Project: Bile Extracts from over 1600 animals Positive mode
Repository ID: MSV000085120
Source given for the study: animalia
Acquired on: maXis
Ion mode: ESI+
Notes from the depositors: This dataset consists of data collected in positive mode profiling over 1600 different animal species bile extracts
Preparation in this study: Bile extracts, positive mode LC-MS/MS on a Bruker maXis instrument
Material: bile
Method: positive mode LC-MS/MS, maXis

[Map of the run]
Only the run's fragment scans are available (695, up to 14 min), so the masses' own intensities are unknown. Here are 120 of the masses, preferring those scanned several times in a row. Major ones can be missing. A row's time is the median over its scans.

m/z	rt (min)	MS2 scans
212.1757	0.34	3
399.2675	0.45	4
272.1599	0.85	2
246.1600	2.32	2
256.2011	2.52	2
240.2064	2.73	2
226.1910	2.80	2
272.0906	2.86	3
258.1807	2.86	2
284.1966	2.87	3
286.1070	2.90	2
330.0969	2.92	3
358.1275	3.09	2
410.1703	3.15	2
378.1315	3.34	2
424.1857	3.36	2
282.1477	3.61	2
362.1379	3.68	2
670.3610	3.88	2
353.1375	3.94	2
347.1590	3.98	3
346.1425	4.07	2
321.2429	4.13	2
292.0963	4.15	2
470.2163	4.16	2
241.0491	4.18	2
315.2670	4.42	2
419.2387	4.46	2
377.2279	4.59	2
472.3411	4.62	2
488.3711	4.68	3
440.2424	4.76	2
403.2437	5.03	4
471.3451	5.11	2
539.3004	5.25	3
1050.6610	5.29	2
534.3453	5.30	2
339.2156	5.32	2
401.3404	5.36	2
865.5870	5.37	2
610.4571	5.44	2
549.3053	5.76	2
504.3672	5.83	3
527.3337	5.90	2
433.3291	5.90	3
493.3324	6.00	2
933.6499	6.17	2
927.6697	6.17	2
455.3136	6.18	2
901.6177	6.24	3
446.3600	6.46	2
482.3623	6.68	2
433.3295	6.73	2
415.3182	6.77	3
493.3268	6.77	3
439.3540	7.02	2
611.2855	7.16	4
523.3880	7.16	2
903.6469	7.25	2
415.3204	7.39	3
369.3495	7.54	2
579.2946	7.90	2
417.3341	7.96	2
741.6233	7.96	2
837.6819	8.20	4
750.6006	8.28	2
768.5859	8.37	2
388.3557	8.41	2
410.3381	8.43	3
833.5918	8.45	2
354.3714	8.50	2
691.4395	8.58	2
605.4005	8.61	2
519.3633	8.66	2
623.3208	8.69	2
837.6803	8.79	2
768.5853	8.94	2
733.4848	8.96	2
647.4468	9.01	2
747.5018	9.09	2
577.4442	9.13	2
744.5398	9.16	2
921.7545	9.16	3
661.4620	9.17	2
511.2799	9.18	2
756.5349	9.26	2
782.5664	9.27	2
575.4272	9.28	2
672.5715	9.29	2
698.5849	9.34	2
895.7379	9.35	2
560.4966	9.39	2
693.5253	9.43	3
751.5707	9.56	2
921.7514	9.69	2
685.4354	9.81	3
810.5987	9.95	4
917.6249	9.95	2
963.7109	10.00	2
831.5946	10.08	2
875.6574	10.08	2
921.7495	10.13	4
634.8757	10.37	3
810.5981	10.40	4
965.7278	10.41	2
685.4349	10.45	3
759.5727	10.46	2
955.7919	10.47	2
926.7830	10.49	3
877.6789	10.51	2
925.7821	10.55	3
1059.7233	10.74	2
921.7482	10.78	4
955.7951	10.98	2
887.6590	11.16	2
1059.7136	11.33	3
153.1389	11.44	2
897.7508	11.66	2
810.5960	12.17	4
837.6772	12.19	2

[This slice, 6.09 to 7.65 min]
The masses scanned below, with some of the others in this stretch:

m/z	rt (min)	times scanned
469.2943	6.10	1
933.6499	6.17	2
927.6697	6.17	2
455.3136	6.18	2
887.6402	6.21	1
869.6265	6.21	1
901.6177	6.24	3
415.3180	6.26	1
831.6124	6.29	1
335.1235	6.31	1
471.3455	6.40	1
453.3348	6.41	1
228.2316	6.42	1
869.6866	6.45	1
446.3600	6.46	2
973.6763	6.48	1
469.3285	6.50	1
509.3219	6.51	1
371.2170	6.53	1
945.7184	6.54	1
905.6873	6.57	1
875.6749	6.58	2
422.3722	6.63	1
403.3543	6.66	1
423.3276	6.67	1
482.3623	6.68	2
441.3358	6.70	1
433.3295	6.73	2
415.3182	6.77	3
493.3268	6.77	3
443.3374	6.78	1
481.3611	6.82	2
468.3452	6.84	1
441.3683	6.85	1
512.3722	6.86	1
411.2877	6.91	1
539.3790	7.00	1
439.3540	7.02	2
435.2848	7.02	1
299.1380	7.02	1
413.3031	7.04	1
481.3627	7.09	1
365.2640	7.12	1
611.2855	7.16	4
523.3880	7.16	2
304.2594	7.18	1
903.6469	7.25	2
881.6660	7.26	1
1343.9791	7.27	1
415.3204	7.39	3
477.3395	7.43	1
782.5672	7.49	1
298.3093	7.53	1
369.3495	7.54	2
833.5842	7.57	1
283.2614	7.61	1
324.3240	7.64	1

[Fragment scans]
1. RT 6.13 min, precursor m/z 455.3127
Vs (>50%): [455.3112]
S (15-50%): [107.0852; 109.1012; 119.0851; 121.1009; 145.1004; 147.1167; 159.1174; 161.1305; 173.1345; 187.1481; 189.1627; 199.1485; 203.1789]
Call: Ion formula C29H43O4+; adduct and structure open.
Fragment ions:
- 455.3112 precursor
- 203.1789 C15H23+
- 199.1485 C15H19+
- 189.1627 C14H21+
- 187.1481 C14H19+
- 159.1174 C12H15+
- 147.1167 C11H15+
- 145.1004 C11H13+
- 121.1009 C9H13+
- 119.0851 C9H11+
- 109.1012 C8H13+
- 107.0852 C8H11+

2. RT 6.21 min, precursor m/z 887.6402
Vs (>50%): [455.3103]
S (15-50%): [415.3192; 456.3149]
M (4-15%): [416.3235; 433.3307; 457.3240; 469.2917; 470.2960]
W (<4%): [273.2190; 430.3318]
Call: Ion formula C54H88NaO8+; adduct and structure open.
Fragment ions:
- 457.3240 C27H46NaO4+

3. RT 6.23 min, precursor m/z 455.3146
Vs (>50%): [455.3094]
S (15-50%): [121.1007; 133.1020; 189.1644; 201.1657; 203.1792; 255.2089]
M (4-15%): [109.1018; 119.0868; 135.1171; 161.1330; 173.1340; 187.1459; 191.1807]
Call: Fragments with one fitting formula: 161.1330 C12H17+, 135.1171 C10H15+, 109.1018 C8H13+. Formula: undetermined. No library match.

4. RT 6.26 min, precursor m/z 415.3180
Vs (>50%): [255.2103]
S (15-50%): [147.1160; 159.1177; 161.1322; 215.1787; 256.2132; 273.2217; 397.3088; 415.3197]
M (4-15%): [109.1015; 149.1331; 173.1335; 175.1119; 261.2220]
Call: Level 3: related to the [M+H-H2O]+ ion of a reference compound, COC(=O)C=CC(C)C1CCC2C3C(O)CC4CC(O)CCC4(C)C3CCC12C, with +C2H4 (+28.0313 Da). Ion formula C27H43O3+. Treat the relationship as a lead only.
Fragment ions:
- 415.3197 precursor
- 397.3088 C27H41O2+ (H2O lost)
- 273.2217 C19H29O+
- 255.2103 C19H27+
- 215.1787 C16H23+
- 175.1119 C12H15O+
- 173.1335 C13H17+
- 161.1322 C12H17+
- 159.1177 C12H15+
- 149.1331 C11H17+
- 147.1160 C11H15+
- 109.1015 C8H13+

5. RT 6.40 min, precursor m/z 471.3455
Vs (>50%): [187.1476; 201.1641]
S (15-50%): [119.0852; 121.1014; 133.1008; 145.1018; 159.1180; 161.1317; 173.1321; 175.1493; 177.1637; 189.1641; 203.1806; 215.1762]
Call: C30H47O4+; most likely C30H46O4 as [M+H]+. No structure assigned. Class: Prenol lipids.
Candidates, with the chance of each:
- CC1(C)CCC2(C(=O)O)CCC3(C)C(=CCC4C5(C)CCC(=O)C(C)(CO)C5CCC43C)C2C1 as [M+H]+: 0.04
- C=C(C)C1CCC2(C(=O)O)CCC3(C)C(CCC4C5(C)CCC(=O)C(C)(C)C5C(O)CC43C)C12 as [M+H]+: 0.04
- Asiatic Acid, CC1CCC2(C(=O)O)CCC3(C)C(=CCC4C5(C)CC(O)C(O)C(C)(CO)C5CCC43C)C2C1C as [M+H-H2O]+: 0.03
- not listed: 0.89
Fragment ions:
- 203.1806 C15H23+
- 201.1641 C15H21+
- 189.1641 C14H21+
- 187.1476 C14H19+
- 177.1637 C13H21+
- 175.1493 C13H19+
- 173.1321 C13H17+
- 161.1317 C12H17+
- 145.1018 C11H13+
- 133.1008 C10H13+
- 121.1014 C9H13+
- 119.0852 C9H11+

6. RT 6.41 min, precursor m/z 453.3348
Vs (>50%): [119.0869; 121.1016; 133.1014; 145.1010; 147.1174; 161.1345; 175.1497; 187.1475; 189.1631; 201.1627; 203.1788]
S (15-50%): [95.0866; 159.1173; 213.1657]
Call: Ion formula C30H45O3+; adduct and structure open. Class: Prenol lipids.
Fragment ions:
- 203.1788 C15H23+
- 201.1627 C15H21+
- 189.1631 C14H21+
- 187.1475 C14H19+
- 159.1173 C12H15+
- 147.1174 C11H15+
- 145.1010 C11H13+
- 133.1014 C10H13+
- 121.1016 C9H13+
- 95.0866 C7H11+

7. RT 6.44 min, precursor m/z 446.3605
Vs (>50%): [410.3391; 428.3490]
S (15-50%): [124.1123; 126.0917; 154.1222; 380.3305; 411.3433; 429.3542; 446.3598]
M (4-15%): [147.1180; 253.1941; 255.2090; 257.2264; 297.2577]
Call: C28H48NO3+; most likely C28H47NO3 as [M+H]+. No structure assigned. Class: Steroids and steroid derivatives.
Fragment ions:
- 446.3598 precursor
- 428.3490 C28H46NO2+ (H2O lost)
- 410.3391 C28H44NO+ (2 H2O lost)
- 380.3305 C27H42N+
- 297.2577 C22H33+
- 257.2264 C19H29+
- 255.2090 C19H27+
- 154.1222 C9H16NO+
- 147.1180 C11H15+
- 126.0917 C7H12NO+
- 124.1123 C8H14N+

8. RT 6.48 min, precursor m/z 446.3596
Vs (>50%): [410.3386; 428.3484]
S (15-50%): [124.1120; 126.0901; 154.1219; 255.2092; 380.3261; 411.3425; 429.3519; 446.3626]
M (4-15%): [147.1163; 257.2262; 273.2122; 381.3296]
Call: C28H48NO3+; most likely C28H47NO3 as [M+H]+. No structure assigned. Class: Steroids and steroid derivatives.
Fragment ions:
- 446.3626 precursor
- 428.3484 C28H46NO2+ (H2O lost)
- 410.3386 C28H44NO+ (2 H2O lost)
- 257.2262 C19H29+
- 255.2092 C19H27+
- 154.1219 C9H16NO+
- 147.1163 C11H15+
- 126.0901 C7H12NO+
- 124.1120 C8H14N+

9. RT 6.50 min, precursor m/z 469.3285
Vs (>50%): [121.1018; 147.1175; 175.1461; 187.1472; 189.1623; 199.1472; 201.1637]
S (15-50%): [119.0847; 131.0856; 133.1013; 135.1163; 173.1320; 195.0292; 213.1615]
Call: Ion formula C30H45O4+; adduct and structure open. Class: Prenol lipids.
Fragment ions:
- 213.1615 C16H21+
- 201.1637 C15H21+
- 199.1472 C15H19+
- 189.1623 C14H21+
- 187.1472 C14H19+
- 175.1461 C13H19+
- 173.1320 C13H17+
- 147.1175 C11H15+
- 135.1163 C10H15+
- 133.1013 C10H13+
- 131.0856 C10H11+
- 121.1018 C9H13+
- 119.0847 C9H11+

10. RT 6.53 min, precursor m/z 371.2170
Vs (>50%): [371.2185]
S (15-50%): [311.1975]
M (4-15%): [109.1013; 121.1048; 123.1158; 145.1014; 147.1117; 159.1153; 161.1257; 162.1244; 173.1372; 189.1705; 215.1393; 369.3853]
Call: Tentative composition C21H32NaO4+.

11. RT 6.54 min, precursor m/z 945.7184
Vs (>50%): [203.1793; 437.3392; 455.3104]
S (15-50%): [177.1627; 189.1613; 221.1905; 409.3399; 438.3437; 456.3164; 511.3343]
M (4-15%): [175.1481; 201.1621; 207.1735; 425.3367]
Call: Formula: undetermined. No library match.

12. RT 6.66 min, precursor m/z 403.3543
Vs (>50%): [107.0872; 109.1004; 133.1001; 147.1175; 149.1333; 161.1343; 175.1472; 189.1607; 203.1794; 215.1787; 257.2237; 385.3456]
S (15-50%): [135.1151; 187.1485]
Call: Ion formula C27H47O2+; adduct and structure open. Class: Steroids and steroid derivatives.
Fragment ions:
- 385.3456 C27H45O+ (H2O lost)
- 257.2237 C19H29+
- 215.1787 C16H23+
- 203.1794 C15H23+
- 187.1485 C14H19+
- 175.1472 C13H19+
- 149.1333 C11H17+
- 147.1175 C11H15+
- 135.1151 C10H15+
- 133.1001 C10H13+
- 109.1004 C8H13+

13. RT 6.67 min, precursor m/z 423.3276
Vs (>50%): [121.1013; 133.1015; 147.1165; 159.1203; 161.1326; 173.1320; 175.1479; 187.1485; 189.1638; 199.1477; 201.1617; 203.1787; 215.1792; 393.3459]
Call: Fragments with one fitting formula: 161.1326 C12H17+, 147.1165 C11H15+, 133.1015 C10H13+, 121.1013 C9H13+. Formula: undetermined. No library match.

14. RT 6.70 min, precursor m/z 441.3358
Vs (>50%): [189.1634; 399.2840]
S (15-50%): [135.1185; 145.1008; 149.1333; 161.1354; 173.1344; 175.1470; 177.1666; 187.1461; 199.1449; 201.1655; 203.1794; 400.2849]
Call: Fragments with one fitting formula: 149.1333 C11H17+, 145.1008 C11H13+. Formula: undetermined. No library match.

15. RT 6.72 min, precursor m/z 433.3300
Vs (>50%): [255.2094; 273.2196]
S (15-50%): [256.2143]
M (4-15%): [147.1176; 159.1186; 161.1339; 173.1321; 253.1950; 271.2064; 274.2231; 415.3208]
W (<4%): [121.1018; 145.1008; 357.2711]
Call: Tentatively Barbourgenin, CC1C2C(CC3C4CCC5CC(O)CCC5(C)C4CCC32C)OC12CCC(CO)CO2 or a related isomer (C27H44O4, [M+H]+).
Fragment ions:
- 415.3208 C27H43O3+ (H2O lost)
- 273.2196 C19H29O+
- 271.2064 C19H27O+
- 255.2094 C19H27+
- 173.1321 C13H17+
- 147.1176 C11H15+

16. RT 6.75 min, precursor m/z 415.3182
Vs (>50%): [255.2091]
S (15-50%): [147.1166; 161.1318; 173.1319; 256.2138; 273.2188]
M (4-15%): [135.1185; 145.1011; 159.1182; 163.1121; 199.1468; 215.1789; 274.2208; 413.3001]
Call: Elutes with scan 15, and the two masses fit one molecule, C27H44O4, as [M+H]+ there and [M+H-H2O]+ here. So this ion is probably C27H43O3+.
Candidates for C27H42O3 [M+H]+, with the chance of each:
- CC1COC23OC4CC5C6CCC7CC(O)CCC7(C)C6CCC5(C)C4C2(C)C3C1: 0.08
- CC1C=CC2(OC1)OC1CC3C4CCC5CC(O)CCC5(C)C4CCC3(C)C1C2C (in silico): 0.07
- not listed: 0.85
Fragment ions:
- 273.2188 C19H29O+
- 255.2091 C19H27+
- 215.1789 C16H23+
- 199.1468 C15H19+
- 173.1319 C13H17+
- 163.1121 C11H15O+
- 161.1318 C12H17+
- 147.1166 C11H15+
- 145.1011 C11H13+

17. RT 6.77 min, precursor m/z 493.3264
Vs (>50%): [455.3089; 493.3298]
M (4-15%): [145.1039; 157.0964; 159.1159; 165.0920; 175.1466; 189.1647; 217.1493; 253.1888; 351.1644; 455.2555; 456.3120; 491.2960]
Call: Ion formula C30H46NaO4+; adduct and structure open. This ion alone may not settle the call.
Fragment ions:
- 493.3298 precursor
- 455.3089 C27H44NaO4+ (C3H2 lost)
- 189.1647 C14H21+
- 165.0920 C10H13O2+
- 159.1159 C12H15+

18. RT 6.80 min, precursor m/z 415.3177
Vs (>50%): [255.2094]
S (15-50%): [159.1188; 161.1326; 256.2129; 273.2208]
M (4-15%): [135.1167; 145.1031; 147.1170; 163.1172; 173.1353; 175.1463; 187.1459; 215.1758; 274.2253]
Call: Appears at about the same time as scan 15, and the two masses fit one molecule, C27H44O4, as [M+H]+ there and [M+H-H2O]+ here. The ion is then C27H43O3+.
Candidates for C27H42O3 [M+H]+, with the chance of each:
- CC1COC23OC4CC5C6CCC7CC(O)CCC7(C)C6CCC5(C)C4C2(C)C3C1: 0.08
- CC1C=CC2(OC1)OC1CC3C4CCC5CC(O)CCC5(C)C4CCC3(C)C1C2C (in silico): 0.07
- not listed: 0.85
Fragment ions:
- 273.2208 C19H29O+
- 255.2094 C19H27+
- 187.1459 C14H19+
- 175.1463 C13H19+
- 161.1326 C12H17+
- 147.1170 C11H15+
- 135.1167 C10H15+

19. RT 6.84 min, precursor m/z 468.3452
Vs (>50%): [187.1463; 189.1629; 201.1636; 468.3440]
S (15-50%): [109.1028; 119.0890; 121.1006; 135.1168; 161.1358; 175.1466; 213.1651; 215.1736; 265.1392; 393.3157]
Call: Tentative composition C30H46NO3+.
Fragment ions:
- 393.3157 C28H41O+ (C2H5NO2 lost)
- 213.1651 C16H21+
- 201.1636 C15H21+
- 189.1629 C14H21+
- 187.1463 C14H19+
- 175.1466 C13H19+
- 135.1168 C10H15+
- 121.1006 C9H13+

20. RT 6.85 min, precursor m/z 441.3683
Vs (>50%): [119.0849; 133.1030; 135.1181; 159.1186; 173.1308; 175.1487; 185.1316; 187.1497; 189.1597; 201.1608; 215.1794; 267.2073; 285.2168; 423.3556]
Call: Ion formula C30H49O2+; adduct and structure open.

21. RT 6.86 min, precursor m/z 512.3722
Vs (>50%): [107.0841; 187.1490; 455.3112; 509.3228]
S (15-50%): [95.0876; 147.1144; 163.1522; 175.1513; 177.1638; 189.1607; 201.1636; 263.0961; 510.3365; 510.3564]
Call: Formula: undetermined. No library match.

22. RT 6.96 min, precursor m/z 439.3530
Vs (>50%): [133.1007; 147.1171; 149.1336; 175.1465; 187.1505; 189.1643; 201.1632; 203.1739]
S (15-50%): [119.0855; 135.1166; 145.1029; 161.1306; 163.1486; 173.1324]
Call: Ion formula C30H47O2+; adduct and structure open.
Fragment ions:
- 201.1632 C15H21+
- 189.1643 C14H21+
- 175.1465 C13H19+
- 173.1324 C13H17+
- 163.1486 C12H19+
- 161.1306 C12H17+
- 149.1336 C11H17+
- 147.1171 C11H15+
- 135.1166 C10H15+
- 133.1007 C10H13+
- 119.0855 C9H11+

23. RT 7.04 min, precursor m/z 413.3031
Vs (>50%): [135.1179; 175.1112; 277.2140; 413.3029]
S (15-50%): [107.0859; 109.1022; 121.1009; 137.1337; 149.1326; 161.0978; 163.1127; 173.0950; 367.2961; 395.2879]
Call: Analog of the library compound (CC(CCC(=O)O)C1CCC2C3=CC=C4CC(=O)CCC4(C)C3CCC21C); mass difference +42.0470, +C3H6. So [M+H]+ of C27H40O3. Treat the relationship as a lead only.
Fragment ions:
- 413.3029 precursor
- 277.2140 C18H29O2+
- 175.1112 C12H15O+
- 173.0950 C12H13O+
- 163.1127 C11H15O+
- 149.1326 C11H17+
- 135.1179 C10H15+
- 121.1009 C9H13+
- 107.0859 C8H11+

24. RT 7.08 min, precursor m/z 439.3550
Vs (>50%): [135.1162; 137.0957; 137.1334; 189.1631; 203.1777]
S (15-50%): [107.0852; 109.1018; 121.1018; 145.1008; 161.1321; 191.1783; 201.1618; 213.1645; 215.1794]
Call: Ion formula C30H47O2+; adduct and structure open.
Fragment ions:
- 215.1794 C16H23+
- 213.1645 C16H21+
- 203.1777 C15H23+
- 201.1618 C15H21+
- 191.1783 C14H23+
- 189.1631 C14H21+
- 161.1321 C12H17+
- 145.1008 C11H13+
- 137.1334 C10H17+
- 137.0957 C9H13O+
- 135.1162 C10H15+
- 121.1018 C9H13+
- 109.1018 C8H13+
- 107.0852 C8H11+

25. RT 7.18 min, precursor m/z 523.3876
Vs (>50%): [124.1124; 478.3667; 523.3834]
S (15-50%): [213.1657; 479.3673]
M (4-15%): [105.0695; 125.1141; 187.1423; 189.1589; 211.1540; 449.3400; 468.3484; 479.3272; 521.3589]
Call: Losses from the precursor: CH3NO to 478.3667. Fragments with one fitting formula: 124.1124 C8H14N+, 105.0695 C8H9+. Formula: undetermined. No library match.

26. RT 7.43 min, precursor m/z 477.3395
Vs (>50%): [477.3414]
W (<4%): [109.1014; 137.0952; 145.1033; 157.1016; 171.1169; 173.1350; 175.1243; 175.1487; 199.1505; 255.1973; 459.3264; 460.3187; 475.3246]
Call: Fragments with one fitting formula: 171.1169 C13H15+, 157.1016 C12H13+, 109.1014 C8H13+. Formula: undetermined. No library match.

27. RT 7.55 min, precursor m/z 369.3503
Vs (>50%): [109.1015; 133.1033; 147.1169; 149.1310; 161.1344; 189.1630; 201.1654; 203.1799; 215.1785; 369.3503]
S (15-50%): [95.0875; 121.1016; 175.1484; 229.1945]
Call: Ion formula C27H45+; adduct and structure open.
Fragment ions:
- 369.3503 precursor
- 229.1945 C17H25+
- 215.1785 C16H23+
- 203.1799 C15H23+
- 189.1630 C14H21+
- 175.1484 C13H19+
- 149.1310 C11H17+
- 147.1169 C11H15+
- 121.1016 C9H13+
- 109.1015 C8H13+

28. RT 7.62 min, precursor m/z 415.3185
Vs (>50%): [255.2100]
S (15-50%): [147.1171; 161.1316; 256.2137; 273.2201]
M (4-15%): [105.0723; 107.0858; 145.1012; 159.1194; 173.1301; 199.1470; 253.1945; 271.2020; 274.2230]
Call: C27H43O3+; most likely C27H42O3 as [M+H]+. No structure assigned.
Candidates for C27H42O3 [M+H]+, with the chance of each:
- CC1COC23OC4CC5C6CCC7CC(O)CCC7(C)C6CCC5(C)C4C2(C)C3C1: 0.08
- CC1C=CC2(OC1)OC1CC3C4CCC5CC(O)CCC5(C)C4CCC3(C)C1C2C (in silico): 0.07
- not listed: 0.85
Fragment ions:
- 273.2201 C19H29O+
- 255.2100 C19H27+
- 253.1945 C19H25+
- 199.1470 C15H19+
- 161.1316 C12H17+
- 147.1171 C11H15+
- 145.1012 C11H13+
- 107.0858 C8H11+

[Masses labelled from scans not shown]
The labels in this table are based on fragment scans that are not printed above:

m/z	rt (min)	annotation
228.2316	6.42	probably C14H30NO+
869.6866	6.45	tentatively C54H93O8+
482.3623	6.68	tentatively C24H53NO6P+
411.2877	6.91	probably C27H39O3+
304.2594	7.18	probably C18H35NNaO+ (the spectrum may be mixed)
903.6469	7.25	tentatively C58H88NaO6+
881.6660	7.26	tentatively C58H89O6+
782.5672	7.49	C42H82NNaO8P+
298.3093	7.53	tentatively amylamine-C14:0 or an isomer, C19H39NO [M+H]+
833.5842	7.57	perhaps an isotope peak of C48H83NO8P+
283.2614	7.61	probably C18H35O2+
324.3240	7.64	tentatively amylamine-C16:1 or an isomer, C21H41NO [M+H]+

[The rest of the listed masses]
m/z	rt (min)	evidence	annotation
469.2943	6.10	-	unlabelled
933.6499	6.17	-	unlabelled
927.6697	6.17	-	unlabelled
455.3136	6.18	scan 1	C29H43O4+
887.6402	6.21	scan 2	C54H88NaO8+
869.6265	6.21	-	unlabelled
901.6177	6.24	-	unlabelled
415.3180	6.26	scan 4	C27H43O3+
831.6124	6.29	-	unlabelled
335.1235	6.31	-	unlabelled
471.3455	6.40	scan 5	probably C30H46O4 [M+H]+
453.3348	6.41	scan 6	C30H45O3+
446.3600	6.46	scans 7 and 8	probably C28H47NO3 [M+H]+
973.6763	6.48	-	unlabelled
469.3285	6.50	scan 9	C30H45O4+
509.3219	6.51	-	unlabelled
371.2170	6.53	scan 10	tentatively C21H32NaO4+
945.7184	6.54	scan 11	unlabelled
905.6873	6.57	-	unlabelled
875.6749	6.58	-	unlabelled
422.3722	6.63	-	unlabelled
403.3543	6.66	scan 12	C27H47O2+
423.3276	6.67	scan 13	unlabelled
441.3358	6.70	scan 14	unlabelled
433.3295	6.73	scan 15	tentatively Barbourgenin or an isomer, C27H44O4 [M+H]+
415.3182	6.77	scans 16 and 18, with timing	probably [M+H-H2O]+ of the molecule that gives 433.3295 (tentatively Barbourgenin or an isomer)
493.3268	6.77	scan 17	probably C30H46NaO4+
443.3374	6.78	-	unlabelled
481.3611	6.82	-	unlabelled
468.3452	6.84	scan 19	tentatively C30H46NO3+
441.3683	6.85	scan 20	probably C30H49O2+
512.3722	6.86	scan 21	unlabelled
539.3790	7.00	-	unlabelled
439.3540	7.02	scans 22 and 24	C30H47O2+
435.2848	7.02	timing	probably [M+Na]+ of the molecule that gives 413.3031 (C27H40O3)
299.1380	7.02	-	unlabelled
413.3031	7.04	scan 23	probably C27H40O3 [M+H]+
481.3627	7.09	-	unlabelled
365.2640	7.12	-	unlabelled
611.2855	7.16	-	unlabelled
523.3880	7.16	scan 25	unlabelled
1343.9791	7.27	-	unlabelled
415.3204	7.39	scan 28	probably C27H42O3 [M+H]+
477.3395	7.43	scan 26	unlabelled
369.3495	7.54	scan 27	C27H45+

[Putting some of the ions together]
- At 6.73 min, 2 masses probably come from one molecule, tentatively Barbourgenin or an isomer (C27H44O4): 433.3295 [M+H]+ and 415.3182 [M+H-H2O]+.
- At 7.04 min, 2 masses probably come from one molecule, C27H40O3: 413.3031 [M+H]+ and 435.2848 [M+Na]+.